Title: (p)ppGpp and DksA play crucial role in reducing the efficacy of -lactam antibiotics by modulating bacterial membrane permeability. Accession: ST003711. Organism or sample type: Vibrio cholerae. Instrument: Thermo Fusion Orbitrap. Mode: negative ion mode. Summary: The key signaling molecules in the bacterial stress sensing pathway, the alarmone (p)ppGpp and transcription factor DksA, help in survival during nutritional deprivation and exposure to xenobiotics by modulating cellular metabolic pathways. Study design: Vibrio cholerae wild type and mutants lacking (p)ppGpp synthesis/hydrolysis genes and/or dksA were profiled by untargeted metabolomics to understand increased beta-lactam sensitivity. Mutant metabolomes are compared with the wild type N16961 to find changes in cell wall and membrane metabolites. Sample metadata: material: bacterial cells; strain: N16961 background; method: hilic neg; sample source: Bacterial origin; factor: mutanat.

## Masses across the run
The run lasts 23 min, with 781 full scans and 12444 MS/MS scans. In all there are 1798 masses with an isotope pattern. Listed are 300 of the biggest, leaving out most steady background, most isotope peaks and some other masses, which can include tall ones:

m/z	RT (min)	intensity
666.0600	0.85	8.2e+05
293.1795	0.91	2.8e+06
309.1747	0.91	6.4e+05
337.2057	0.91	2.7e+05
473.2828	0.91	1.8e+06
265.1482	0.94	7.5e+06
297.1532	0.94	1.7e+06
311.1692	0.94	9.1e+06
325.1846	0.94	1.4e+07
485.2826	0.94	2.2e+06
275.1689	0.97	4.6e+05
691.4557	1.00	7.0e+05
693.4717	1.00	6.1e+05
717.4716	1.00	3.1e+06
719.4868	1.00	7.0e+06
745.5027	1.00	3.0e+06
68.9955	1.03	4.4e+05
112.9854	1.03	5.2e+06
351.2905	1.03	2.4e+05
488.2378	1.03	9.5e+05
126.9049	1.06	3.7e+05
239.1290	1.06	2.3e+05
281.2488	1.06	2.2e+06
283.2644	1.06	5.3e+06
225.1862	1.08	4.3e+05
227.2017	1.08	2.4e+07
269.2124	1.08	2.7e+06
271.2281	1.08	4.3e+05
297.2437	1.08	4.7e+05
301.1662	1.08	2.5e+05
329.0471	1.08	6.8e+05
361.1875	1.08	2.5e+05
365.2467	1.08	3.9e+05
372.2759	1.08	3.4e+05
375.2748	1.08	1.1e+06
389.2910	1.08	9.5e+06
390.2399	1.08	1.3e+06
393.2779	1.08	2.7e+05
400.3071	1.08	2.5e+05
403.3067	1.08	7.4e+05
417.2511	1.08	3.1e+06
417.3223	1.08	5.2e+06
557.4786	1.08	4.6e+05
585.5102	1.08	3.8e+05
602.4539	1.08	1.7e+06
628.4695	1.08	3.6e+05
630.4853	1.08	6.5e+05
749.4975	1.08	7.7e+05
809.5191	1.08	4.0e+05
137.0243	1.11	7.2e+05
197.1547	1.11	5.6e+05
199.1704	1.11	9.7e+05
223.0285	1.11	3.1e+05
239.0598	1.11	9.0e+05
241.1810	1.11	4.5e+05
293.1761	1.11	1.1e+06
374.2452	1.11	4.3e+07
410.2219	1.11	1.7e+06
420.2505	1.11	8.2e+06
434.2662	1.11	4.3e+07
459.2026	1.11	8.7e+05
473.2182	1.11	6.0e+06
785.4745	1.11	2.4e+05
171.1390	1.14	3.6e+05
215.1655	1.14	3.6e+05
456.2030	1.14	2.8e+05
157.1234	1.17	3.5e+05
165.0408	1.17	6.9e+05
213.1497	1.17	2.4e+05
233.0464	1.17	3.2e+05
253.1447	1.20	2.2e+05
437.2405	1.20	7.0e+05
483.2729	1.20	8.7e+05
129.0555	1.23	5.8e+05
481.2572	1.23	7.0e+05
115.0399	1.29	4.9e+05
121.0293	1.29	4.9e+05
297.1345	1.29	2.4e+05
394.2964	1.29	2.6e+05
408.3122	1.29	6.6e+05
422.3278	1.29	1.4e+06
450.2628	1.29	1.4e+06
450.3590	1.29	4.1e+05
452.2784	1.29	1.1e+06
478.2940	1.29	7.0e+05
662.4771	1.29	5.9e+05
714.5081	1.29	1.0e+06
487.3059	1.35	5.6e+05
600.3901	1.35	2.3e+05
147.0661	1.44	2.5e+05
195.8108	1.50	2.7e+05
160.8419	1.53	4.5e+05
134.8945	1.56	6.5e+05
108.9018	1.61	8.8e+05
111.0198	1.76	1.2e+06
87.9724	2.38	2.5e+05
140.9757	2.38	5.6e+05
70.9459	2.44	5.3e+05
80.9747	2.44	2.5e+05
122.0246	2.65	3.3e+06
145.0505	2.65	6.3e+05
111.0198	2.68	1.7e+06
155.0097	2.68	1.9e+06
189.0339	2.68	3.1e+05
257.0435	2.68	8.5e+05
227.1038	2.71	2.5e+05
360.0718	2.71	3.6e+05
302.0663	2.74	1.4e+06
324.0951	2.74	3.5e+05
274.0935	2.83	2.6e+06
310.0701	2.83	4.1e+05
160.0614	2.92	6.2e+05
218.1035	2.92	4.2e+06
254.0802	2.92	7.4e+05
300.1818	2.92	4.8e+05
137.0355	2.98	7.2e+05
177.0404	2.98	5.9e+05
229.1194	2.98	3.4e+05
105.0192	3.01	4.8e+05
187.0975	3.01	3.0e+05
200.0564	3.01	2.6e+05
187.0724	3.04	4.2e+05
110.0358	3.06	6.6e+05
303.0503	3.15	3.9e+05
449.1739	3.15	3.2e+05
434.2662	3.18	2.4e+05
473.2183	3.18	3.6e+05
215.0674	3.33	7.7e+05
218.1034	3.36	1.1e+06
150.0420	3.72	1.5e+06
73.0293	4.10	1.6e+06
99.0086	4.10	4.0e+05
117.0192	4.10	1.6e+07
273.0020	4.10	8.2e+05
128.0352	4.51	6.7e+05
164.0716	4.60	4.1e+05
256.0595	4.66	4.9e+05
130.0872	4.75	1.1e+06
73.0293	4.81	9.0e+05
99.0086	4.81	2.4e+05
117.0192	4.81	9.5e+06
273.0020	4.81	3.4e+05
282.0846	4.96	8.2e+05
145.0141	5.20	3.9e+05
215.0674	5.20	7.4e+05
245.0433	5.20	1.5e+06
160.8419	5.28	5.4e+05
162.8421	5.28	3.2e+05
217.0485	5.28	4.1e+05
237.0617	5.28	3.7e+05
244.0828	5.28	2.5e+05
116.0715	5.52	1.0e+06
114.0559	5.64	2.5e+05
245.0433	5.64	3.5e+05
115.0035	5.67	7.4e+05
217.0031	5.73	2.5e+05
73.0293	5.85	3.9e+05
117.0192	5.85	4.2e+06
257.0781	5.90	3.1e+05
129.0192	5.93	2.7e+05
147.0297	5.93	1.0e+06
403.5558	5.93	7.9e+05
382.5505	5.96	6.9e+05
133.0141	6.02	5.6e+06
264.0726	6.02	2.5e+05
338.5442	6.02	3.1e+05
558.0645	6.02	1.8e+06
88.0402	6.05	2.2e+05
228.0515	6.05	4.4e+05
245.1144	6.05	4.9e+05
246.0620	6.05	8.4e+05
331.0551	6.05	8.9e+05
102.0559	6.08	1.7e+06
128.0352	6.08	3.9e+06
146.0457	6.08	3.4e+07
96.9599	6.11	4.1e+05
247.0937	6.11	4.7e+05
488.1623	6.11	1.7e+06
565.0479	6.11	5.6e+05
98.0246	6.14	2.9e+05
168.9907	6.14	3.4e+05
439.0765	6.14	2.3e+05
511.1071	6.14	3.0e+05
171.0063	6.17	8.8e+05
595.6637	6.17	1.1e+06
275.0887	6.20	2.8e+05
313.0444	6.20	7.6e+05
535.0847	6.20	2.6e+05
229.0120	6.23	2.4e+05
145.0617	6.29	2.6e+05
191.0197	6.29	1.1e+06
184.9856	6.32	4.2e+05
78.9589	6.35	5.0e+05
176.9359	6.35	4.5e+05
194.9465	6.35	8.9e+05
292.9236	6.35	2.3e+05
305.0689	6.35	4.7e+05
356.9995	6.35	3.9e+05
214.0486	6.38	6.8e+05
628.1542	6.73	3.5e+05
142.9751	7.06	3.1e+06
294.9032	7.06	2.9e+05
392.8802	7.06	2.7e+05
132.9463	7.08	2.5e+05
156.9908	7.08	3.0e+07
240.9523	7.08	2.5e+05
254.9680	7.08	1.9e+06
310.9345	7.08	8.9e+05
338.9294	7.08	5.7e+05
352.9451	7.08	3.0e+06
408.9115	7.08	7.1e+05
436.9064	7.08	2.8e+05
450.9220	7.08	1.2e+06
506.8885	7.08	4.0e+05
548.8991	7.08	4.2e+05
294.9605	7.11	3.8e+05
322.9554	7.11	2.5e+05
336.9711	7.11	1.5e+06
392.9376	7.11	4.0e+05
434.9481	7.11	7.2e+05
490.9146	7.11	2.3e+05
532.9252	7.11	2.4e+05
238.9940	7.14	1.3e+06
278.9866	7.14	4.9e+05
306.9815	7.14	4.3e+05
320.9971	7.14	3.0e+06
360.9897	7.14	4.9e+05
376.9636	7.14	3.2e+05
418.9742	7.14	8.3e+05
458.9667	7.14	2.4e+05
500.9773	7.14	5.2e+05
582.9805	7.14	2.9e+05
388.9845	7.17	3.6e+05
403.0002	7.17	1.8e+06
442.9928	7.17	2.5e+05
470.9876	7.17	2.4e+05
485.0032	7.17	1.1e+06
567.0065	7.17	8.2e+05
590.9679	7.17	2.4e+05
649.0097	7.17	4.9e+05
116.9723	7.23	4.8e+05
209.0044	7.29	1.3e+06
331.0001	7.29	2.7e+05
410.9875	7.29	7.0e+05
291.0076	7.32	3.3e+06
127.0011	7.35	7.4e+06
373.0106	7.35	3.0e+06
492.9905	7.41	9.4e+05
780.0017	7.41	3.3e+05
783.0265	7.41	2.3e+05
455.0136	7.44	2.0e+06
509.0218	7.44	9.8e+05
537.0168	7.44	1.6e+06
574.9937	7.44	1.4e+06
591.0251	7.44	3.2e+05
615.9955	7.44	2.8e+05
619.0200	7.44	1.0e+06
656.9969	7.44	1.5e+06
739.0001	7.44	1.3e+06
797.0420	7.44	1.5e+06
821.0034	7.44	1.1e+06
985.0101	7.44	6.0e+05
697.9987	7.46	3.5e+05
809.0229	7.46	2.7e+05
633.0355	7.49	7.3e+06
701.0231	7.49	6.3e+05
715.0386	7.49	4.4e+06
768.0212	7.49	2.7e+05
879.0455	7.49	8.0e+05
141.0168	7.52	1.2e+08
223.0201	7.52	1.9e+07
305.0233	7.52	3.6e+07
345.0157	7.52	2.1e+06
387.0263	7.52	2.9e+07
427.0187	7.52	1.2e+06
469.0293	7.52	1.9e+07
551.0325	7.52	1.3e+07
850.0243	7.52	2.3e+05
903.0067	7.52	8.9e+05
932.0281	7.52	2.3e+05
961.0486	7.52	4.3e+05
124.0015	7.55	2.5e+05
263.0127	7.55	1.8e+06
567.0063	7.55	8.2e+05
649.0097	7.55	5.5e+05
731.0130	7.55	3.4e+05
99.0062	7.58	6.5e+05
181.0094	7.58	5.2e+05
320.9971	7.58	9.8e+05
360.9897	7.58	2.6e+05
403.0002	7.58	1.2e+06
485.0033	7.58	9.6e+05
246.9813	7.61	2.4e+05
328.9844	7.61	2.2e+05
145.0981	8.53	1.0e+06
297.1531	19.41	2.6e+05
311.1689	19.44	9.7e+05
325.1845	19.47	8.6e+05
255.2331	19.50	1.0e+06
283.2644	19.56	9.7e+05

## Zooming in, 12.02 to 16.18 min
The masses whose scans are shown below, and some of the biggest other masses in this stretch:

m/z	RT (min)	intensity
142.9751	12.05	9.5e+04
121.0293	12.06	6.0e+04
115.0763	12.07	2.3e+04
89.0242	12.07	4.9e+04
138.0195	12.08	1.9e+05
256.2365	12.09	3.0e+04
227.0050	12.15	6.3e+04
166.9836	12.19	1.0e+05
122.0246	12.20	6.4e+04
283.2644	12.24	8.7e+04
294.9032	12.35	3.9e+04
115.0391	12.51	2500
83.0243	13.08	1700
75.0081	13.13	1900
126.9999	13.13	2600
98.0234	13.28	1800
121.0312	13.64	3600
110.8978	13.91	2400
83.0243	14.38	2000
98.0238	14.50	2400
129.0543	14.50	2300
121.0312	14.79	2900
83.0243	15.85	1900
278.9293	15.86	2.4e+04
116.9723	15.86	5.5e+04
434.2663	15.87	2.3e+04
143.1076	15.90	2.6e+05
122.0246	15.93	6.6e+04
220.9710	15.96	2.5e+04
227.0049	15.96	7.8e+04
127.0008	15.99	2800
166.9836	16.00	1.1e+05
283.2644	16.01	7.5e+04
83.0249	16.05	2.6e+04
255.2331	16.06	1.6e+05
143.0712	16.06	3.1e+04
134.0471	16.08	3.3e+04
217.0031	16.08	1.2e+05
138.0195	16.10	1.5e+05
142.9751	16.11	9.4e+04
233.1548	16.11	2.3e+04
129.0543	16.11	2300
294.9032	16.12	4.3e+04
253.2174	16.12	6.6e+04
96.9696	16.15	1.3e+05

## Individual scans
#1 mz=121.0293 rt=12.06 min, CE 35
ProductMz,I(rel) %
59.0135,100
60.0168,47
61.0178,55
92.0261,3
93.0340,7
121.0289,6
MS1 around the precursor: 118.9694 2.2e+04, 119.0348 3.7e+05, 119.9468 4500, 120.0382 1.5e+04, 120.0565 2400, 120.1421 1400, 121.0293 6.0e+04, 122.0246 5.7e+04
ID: Ion C7H5O2-, likely [M-H]- of C7H6O2; structure open. Some main peaks are unassigned, so the spectrum may be mixed.

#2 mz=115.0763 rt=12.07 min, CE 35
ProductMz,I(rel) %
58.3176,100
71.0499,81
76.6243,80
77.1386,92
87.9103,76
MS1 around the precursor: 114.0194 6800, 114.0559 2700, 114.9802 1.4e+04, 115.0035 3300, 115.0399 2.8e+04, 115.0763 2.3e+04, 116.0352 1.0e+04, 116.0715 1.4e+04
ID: Ion formula probably C6H11O2-. Some main peaks are unassigned, so the spectrum may be mixed. The spectrum may be mixed.

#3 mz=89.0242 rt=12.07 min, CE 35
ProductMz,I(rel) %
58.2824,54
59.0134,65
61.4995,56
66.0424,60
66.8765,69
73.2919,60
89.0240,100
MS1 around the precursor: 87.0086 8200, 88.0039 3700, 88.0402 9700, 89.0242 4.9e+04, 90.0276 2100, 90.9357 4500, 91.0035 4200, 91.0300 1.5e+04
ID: Ion formula probably C3H5O3-. Possibly formed in the source. Some main peaks are unassigned, so the spectrum may be mixed.

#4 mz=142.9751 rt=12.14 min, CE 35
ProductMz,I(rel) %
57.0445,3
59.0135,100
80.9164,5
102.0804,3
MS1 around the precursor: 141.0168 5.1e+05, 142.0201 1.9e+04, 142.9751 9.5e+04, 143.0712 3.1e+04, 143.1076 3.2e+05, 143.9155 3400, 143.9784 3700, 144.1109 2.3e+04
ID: Ion formula probably C2H4ClO5-. This ion alone may not settle the call. (p = 0.82) The spectrum may be mixed.

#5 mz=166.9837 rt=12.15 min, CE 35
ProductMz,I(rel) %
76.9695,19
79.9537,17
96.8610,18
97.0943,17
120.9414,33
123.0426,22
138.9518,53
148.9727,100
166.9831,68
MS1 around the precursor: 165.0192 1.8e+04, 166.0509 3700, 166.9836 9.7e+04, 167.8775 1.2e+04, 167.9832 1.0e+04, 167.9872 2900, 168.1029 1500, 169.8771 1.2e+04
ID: Reads as inorganic or metal-containing ion. (p = 0.80)

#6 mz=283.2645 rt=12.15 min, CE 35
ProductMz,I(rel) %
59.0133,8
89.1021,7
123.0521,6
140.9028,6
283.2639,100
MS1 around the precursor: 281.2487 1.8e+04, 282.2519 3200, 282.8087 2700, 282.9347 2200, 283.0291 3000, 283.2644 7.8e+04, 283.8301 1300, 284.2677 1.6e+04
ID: Ion C18H35O2-, likely [M-H]- of C18H36O2; structure open.

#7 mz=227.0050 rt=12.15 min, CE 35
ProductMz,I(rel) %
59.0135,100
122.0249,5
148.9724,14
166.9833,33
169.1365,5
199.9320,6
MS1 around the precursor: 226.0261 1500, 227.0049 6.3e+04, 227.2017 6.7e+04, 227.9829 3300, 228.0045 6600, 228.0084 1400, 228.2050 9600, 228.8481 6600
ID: Precursor loses C2H4O2 to 166.9833. Tentative formulas, best first: C8H8N2O2PS- 0.26. The spectrum may be mixed.

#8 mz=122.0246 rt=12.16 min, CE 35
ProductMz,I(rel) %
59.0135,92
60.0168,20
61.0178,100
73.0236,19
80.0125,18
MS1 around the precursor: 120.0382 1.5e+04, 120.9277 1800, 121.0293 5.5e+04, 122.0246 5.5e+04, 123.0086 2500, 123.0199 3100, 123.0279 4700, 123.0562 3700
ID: The ion is C6H4NO2-. This scan alone may not settle the call.

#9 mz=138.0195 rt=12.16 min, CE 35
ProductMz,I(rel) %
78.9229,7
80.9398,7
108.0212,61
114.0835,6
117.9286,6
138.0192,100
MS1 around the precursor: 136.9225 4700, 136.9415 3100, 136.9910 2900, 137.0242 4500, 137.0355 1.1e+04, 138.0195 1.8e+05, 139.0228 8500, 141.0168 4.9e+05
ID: Ion C6H4NO3-, likely [M-H]- of C6H5NO3; structure open.

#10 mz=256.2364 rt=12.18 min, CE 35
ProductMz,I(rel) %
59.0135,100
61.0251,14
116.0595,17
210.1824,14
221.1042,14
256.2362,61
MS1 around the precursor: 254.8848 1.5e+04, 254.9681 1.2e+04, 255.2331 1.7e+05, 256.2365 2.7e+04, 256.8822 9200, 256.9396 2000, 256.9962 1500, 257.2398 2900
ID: The ion is C16H31O2-. The selected precursor is its M+1 isotope peak. (p = 0.98)

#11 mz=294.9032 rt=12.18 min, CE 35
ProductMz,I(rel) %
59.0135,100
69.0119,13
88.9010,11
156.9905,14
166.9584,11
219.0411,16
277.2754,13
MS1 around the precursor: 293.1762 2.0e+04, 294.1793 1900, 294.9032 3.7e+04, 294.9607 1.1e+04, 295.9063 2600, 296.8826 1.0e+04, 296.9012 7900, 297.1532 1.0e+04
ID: Likely salt cluster ion: C4H6O8ClK2-. This scan alone may not settle the call. (p = 0.93)

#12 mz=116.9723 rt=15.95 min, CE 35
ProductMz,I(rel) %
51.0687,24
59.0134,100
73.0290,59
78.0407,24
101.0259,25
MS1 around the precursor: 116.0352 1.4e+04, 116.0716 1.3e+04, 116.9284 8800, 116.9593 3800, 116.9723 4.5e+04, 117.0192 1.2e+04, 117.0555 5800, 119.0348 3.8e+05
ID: Unknown.

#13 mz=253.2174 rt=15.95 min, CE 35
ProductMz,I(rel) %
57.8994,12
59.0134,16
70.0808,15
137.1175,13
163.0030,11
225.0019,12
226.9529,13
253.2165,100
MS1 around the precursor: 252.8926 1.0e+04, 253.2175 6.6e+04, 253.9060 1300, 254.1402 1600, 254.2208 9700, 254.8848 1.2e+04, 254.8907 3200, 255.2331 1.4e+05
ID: Ion formula probably C16H29O2-.

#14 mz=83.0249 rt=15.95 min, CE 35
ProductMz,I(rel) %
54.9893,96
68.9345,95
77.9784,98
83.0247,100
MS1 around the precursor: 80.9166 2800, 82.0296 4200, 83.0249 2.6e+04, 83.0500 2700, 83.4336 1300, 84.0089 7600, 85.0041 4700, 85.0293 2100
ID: Ion formula probably C3H3N2O-. This scan alone may not settle the call. Some main peaks are unassigned, so the spectrum may be mixed.

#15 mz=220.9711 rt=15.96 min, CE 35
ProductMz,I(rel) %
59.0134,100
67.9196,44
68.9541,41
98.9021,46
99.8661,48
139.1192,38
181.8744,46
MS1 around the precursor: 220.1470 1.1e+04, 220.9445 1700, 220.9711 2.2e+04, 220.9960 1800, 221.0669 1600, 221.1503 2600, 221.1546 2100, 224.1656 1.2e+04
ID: Reads as inorganic or metal-containing ion. (p = 0.65)

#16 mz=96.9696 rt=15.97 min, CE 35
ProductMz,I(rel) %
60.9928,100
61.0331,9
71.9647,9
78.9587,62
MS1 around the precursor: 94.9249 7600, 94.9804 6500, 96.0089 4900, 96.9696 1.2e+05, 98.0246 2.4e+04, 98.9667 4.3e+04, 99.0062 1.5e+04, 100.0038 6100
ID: Ion CH2ClO3-, likely [M-H]- of CH3ClO3; structure open. This scan alone may not settle the call. (p = 0.73).
Ranked candidates: chloromethanetriol, OC(O)(O)Cl as [M-H]- (21%) | Carbonic acid, O=C(O)O as [M+Cl]- (6%) | none of these (73%)
Peak formulas, by exact mass: 60.9928: CHO3- (loss of HCl) | 78.9587: CClO2- (loss of H2O)

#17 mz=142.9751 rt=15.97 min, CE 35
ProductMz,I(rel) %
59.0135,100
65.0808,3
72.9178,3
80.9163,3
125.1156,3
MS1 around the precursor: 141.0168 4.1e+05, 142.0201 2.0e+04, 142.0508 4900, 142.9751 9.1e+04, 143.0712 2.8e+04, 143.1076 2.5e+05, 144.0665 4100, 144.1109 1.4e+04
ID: Ion formula probably C2H4ClO5-. This ion alone may not settle the call. (p = 0.62) The spectrum may be mixed.

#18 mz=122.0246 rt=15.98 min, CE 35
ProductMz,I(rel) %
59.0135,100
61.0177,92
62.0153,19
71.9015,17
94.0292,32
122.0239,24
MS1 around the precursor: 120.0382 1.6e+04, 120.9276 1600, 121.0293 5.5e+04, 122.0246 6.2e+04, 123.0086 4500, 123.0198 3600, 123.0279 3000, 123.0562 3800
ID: Ion formula probably C6H4NO2-.

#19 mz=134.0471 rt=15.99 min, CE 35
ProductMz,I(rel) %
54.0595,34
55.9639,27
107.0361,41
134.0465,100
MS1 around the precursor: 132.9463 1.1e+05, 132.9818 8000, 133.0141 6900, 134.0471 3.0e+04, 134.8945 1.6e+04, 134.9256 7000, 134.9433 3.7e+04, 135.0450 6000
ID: Ion formula probably C5H4N5-.

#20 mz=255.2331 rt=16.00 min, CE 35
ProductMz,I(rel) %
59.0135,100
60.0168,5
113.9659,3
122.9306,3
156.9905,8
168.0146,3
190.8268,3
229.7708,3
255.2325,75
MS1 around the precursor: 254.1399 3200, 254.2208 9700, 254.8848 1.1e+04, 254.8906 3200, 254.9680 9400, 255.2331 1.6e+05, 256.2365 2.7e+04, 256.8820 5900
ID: Ion C16H31O2-, likely [M-H]- of C16H32O2; structure open. This scan alone may not settle the call. (p = 0.86).
Ranked candidates for C16H32O2 [M-H]-: Tetradecyl acetate, CCCCCCCCCCCCCCOC(C)=O (12%) | tetradecan-2-yl acetate, CCCCCCCCCCCCC(C)OC(C)=O (3%) | none of these (85%)
Peak formulas, by exact mass: 59.0135: C2H3O2- (loss of C14H28) | 255.2325: precursor

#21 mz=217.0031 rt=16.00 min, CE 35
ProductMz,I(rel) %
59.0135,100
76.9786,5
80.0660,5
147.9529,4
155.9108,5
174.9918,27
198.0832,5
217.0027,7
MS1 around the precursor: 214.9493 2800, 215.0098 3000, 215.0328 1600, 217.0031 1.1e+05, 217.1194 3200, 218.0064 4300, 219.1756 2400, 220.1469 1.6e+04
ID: Precursor loses C2H2O to 174.9918. Tentative formulas, best first: C4H11O6P2- 0.11.

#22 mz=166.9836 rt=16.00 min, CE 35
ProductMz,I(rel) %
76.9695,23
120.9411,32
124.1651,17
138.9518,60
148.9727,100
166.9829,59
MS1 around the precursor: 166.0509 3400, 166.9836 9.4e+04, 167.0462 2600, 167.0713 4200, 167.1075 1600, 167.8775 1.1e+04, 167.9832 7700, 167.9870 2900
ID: Reads as inorganic or metal-containing ion. (p = 0.80)

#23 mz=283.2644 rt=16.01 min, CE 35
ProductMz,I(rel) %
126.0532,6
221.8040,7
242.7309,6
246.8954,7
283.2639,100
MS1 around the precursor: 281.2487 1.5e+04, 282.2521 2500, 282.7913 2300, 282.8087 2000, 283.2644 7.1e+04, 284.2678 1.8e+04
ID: Ion formula probably C18H35O2-.

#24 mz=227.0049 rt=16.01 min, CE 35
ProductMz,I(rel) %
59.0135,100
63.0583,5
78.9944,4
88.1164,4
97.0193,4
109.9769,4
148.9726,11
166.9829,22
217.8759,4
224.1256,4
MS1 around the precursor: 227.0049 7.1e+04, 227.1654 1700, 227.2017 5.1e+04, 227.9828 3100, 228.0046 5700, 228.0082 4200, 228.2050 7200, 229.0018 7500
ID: Precursor loses C2H4O2 to 166.9829. Tentative formulas, best first: C6H11O5S2- 0.13.

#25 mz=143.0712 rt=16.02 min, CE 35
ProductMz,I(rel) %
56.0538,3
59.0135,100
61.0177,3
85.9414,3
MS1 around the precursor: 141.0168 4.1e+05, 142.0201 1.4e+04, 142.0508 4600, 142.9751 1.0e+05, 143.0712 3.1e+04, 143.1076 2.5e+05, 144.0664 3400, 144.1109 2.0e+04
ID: Ion C7H11O3-, likely [M-H]- of C7H12O3; structure open. (p = 0.88) The spectrum may be mixed.
Peak formulas, by exact mass: 59.0135: C2H3O2- (loss of C5H8O)

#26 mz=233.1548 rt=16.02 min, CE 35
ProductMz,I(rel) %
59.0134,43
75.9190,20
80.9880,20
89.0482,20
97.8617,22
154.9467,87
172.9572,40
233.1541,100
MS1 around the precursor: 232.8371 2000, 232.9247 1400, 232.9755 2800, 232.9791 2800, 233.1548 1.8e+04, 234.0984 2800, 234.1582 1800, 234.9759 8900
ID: Ion formula probably C15H21O2-. This scan alone may not settle the call. Some main peaks are unassigned, so the spectrum may be mixed.

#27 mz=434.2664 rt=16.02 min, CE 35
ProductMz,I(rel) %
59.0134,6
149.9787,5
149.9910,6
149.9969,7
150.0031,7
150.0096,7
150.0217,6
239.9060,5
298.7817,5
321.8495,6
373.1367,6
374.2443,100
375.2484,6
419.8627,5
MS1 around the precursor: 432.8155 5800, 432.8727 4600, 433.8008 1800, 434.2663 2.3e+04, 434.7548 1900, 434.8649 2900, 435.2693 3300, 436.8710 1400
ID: Ion C23H36N3O5-, likely [M+CH3COO]- of C21H33N3O3; structure open. This scan alone may not settle the call. (p = 0.73).
Ranked candidates for C21H33N3O3 [M+CH3COO]-: CC(C)(C)C(=O)Nc1cc(NC(=O)C(C)(C)C)cc(NC(=O)C(C)(C)C)c1 (35%) | N-[3,5-bis(3-methylbutanoylamino)phenyl]-3-methylbutanamide, CC(C)CC(=O)Nc1cc(NC(=O)CC(C)C)cc(NC(=O)CC(C)C)c1 (3%) | none of these (62%)
Peak formulas, by exact mass: 59.0134: C2H3O2- | 374.2443: C21H32N3O3- (loss of C2H4O2)

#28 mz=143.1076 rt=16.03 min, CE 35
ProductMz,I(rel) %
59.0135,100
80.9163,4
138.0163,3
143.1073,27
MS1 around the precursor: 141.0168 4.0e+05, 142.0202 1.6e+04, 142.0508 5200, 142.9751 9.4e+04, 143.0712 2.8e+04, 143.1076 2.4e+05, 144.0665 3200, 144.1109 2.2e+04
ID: Ion C8H15O2-, likely [M-H]- of C8H16O2; structure open. (p = 0.78).
Ranked candidates for C8H16O2 [M-H]-: Hexyl acetate, CCCCCCOC(C)=O (25%) | none of these (75%)
Peak formulas, by exact mass: 59.0135: C2H3O2- (loss of C6H12) | 143.1073: precursor

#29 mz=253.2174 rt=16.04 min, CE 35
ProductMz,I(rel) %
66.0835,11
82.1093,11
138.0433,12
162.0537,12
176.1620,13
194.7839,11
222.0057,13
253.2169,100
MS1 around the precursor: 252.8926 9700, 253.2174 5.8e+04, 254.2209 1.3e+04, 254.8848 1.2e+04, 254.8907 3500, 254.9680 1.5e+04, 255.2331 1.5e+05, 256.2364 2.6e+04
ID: Ion formula probably C16H29O2-.

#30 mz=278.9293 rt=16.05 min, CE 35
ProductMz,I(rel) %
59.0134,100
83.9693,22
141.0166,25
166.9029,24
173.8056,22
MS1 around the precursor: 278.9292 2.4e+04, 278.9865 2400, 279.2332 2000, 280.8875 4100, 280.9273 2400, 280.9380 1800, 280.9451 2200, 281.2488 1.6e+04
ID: Likely salt cluster ion: C4H6O8ClNaK-. This scan alone may not settle the call. (p = 0.95)

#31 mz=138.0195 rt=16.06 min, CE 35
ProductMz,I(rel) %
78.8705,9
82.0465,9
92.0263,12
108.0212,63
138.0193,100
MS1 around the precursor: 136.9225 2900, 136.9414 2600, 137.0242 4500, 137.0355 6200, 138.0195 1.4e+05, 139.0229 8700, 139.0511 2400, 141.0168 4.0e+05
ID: Ion C6H4NO3-, likely [M-H]- of C6H5NO3; structure open.

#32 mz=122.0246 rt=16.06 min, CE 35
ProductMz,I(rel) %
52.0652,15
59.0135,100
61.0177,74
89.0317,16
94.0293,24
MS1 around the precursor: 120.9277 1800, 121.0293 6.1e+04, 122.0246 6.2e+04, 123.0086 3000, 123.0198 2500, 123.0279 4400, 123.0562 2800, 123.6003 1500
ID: Ion formula probably C6H4NO2-.

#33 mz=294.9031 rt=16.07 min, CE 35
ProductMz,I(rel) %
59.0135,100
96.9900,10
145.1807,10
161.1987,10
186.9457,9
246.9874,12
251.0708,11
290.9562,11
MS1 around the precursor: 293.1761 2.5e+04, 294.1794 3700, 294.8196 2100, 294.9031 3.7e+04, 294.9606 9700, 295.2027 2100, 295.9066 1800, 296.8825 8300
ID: Likely salt cluster ion: C4H6O8ClK2-. This scan alone may not settle the call. (p = 0.95)

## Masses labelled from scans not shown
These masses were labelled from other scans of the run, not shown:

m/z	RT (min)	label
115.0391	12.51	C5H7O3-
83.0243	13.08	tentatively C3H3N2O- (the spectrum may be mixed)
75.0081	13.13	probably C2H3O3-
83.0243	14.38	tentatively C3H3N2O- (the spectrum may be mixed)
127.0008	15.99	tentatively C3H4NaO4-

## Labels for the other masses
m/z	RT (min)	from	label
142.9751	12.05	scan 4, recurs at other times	tentatively C2H4ClO5- (the spectrum may be mixed) (perhaps background, or a peak's tail)
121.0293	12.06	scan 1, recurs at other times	probably C7H6O2 [M-H]- (the spectrum may be mixed) (perhaps background, or a peak's tail)
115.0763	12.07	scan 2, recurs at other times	tentatively C6H11O2- (the spectrum may be mixed) (perhaps background, or a peak's tail)
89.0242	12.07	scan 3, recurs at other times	tentatively C3H5O3- (the spectrum may be mixed) (perhaps background, or a peak's tail)
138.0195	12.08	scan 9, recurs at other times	probably C6H5NO3 [M-H]- (perhaps background, or a peak's tail)
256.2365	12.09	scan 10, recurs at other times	perhaps an isotope peak of C16H31O2- (perhaps background, or a peak's tail)
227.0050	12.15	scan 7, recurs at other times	unlabelled (perhaps background, or a peak's tail)
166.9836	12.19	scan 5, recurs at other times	probably an inorganic or metal-containing ion (perhaps background, or a peak's tail)
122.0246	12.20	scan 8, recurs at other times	probably C6H4NO2- (perhaps background, or a peak's tail)
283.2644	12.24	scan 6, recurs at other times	probably C18H36O2 [M-H]- (perhaps background, or a peak's tail)
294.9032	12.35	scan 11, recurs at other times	probably a salt cluster ion (perhaps background, or a peak's tail)
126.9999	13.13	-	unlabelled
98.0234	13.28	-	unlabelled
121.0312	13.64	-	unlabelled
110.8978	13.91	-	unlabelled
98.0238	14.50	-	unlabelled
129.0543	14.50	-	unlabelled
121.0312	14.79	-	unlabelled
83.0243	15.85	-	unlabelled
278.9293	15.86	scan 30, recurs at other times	probably a salt cluster ion (perhaps background, or a peak's tail)
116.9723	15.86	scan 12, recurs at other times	unlabelled (perhaps background, or a peak's tail)
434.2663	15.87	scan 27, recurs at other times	probably C21H33N3O3 [M+CH3COO]- (perhaps background, or a peak's tail)
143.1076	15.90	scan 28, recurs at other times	probably C8H16O2 [M-H]- (perhaps background, or a peak's tail)
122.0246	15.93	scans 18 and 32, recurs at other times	tentatively C6H4NO2- (perhaps background, or a peak's tail)
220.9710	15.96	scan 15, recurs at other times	probably an inorganic or metal-containing ion (perhaps background, or a peak's tail)
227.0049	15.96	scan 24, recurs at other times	unlabelled (perhaps background, or a peak's tail)
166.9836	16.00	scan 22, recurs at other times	probably an inorganic or metal-containing ion (perhaps background, or a peak's tail)
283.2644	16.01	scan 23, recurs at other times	tentatively C18H35O2- (perhaps background, or a peak's tail)
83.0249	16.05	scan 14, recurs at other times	tentatively C3H3N2O- (the spectrum may be mixed) (perhaps background, or a peak's tail)
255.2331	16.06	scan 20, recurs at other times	probably C16H32O2 [M-H]- (perhaps background, or a peak's tail)
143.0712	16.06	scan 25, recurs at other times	probably C7H12O3 [M-H]- (the spectrum may be mixed) (perhaps background, or a peak's tail)
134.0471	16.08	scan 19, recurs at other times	tentatively C5H4N5- (perhaps background, or a peak's tail)
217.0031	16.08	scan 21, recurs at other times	unlabelled (perhaps background, or a peak's tail)
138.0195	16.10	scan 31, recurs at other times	probably C6H5NO3 [M-H]- (perhaps background, or a peak's tail)
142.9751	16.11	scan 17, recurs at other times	tentatively C2H4ClO5- (the spectrum may be mixed) (perhaps background, or a peak's tail)
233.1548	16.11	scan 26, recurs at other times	tentatively C15H21O2- (the spectrum may be mixed) (perhaps background, or a peak's tail)
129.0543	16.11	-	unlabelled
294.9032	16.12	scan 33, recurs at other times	probably a salt cluster ion (perhaps background, or a peak's tail)
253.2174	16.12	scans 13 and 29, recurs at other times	tentatively C16H29O2- (perhaps background, or a peak's tail)
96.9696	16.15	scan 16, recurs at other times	probably CH3ClO3 [M-H]- (perhaps background, or a peak's tail)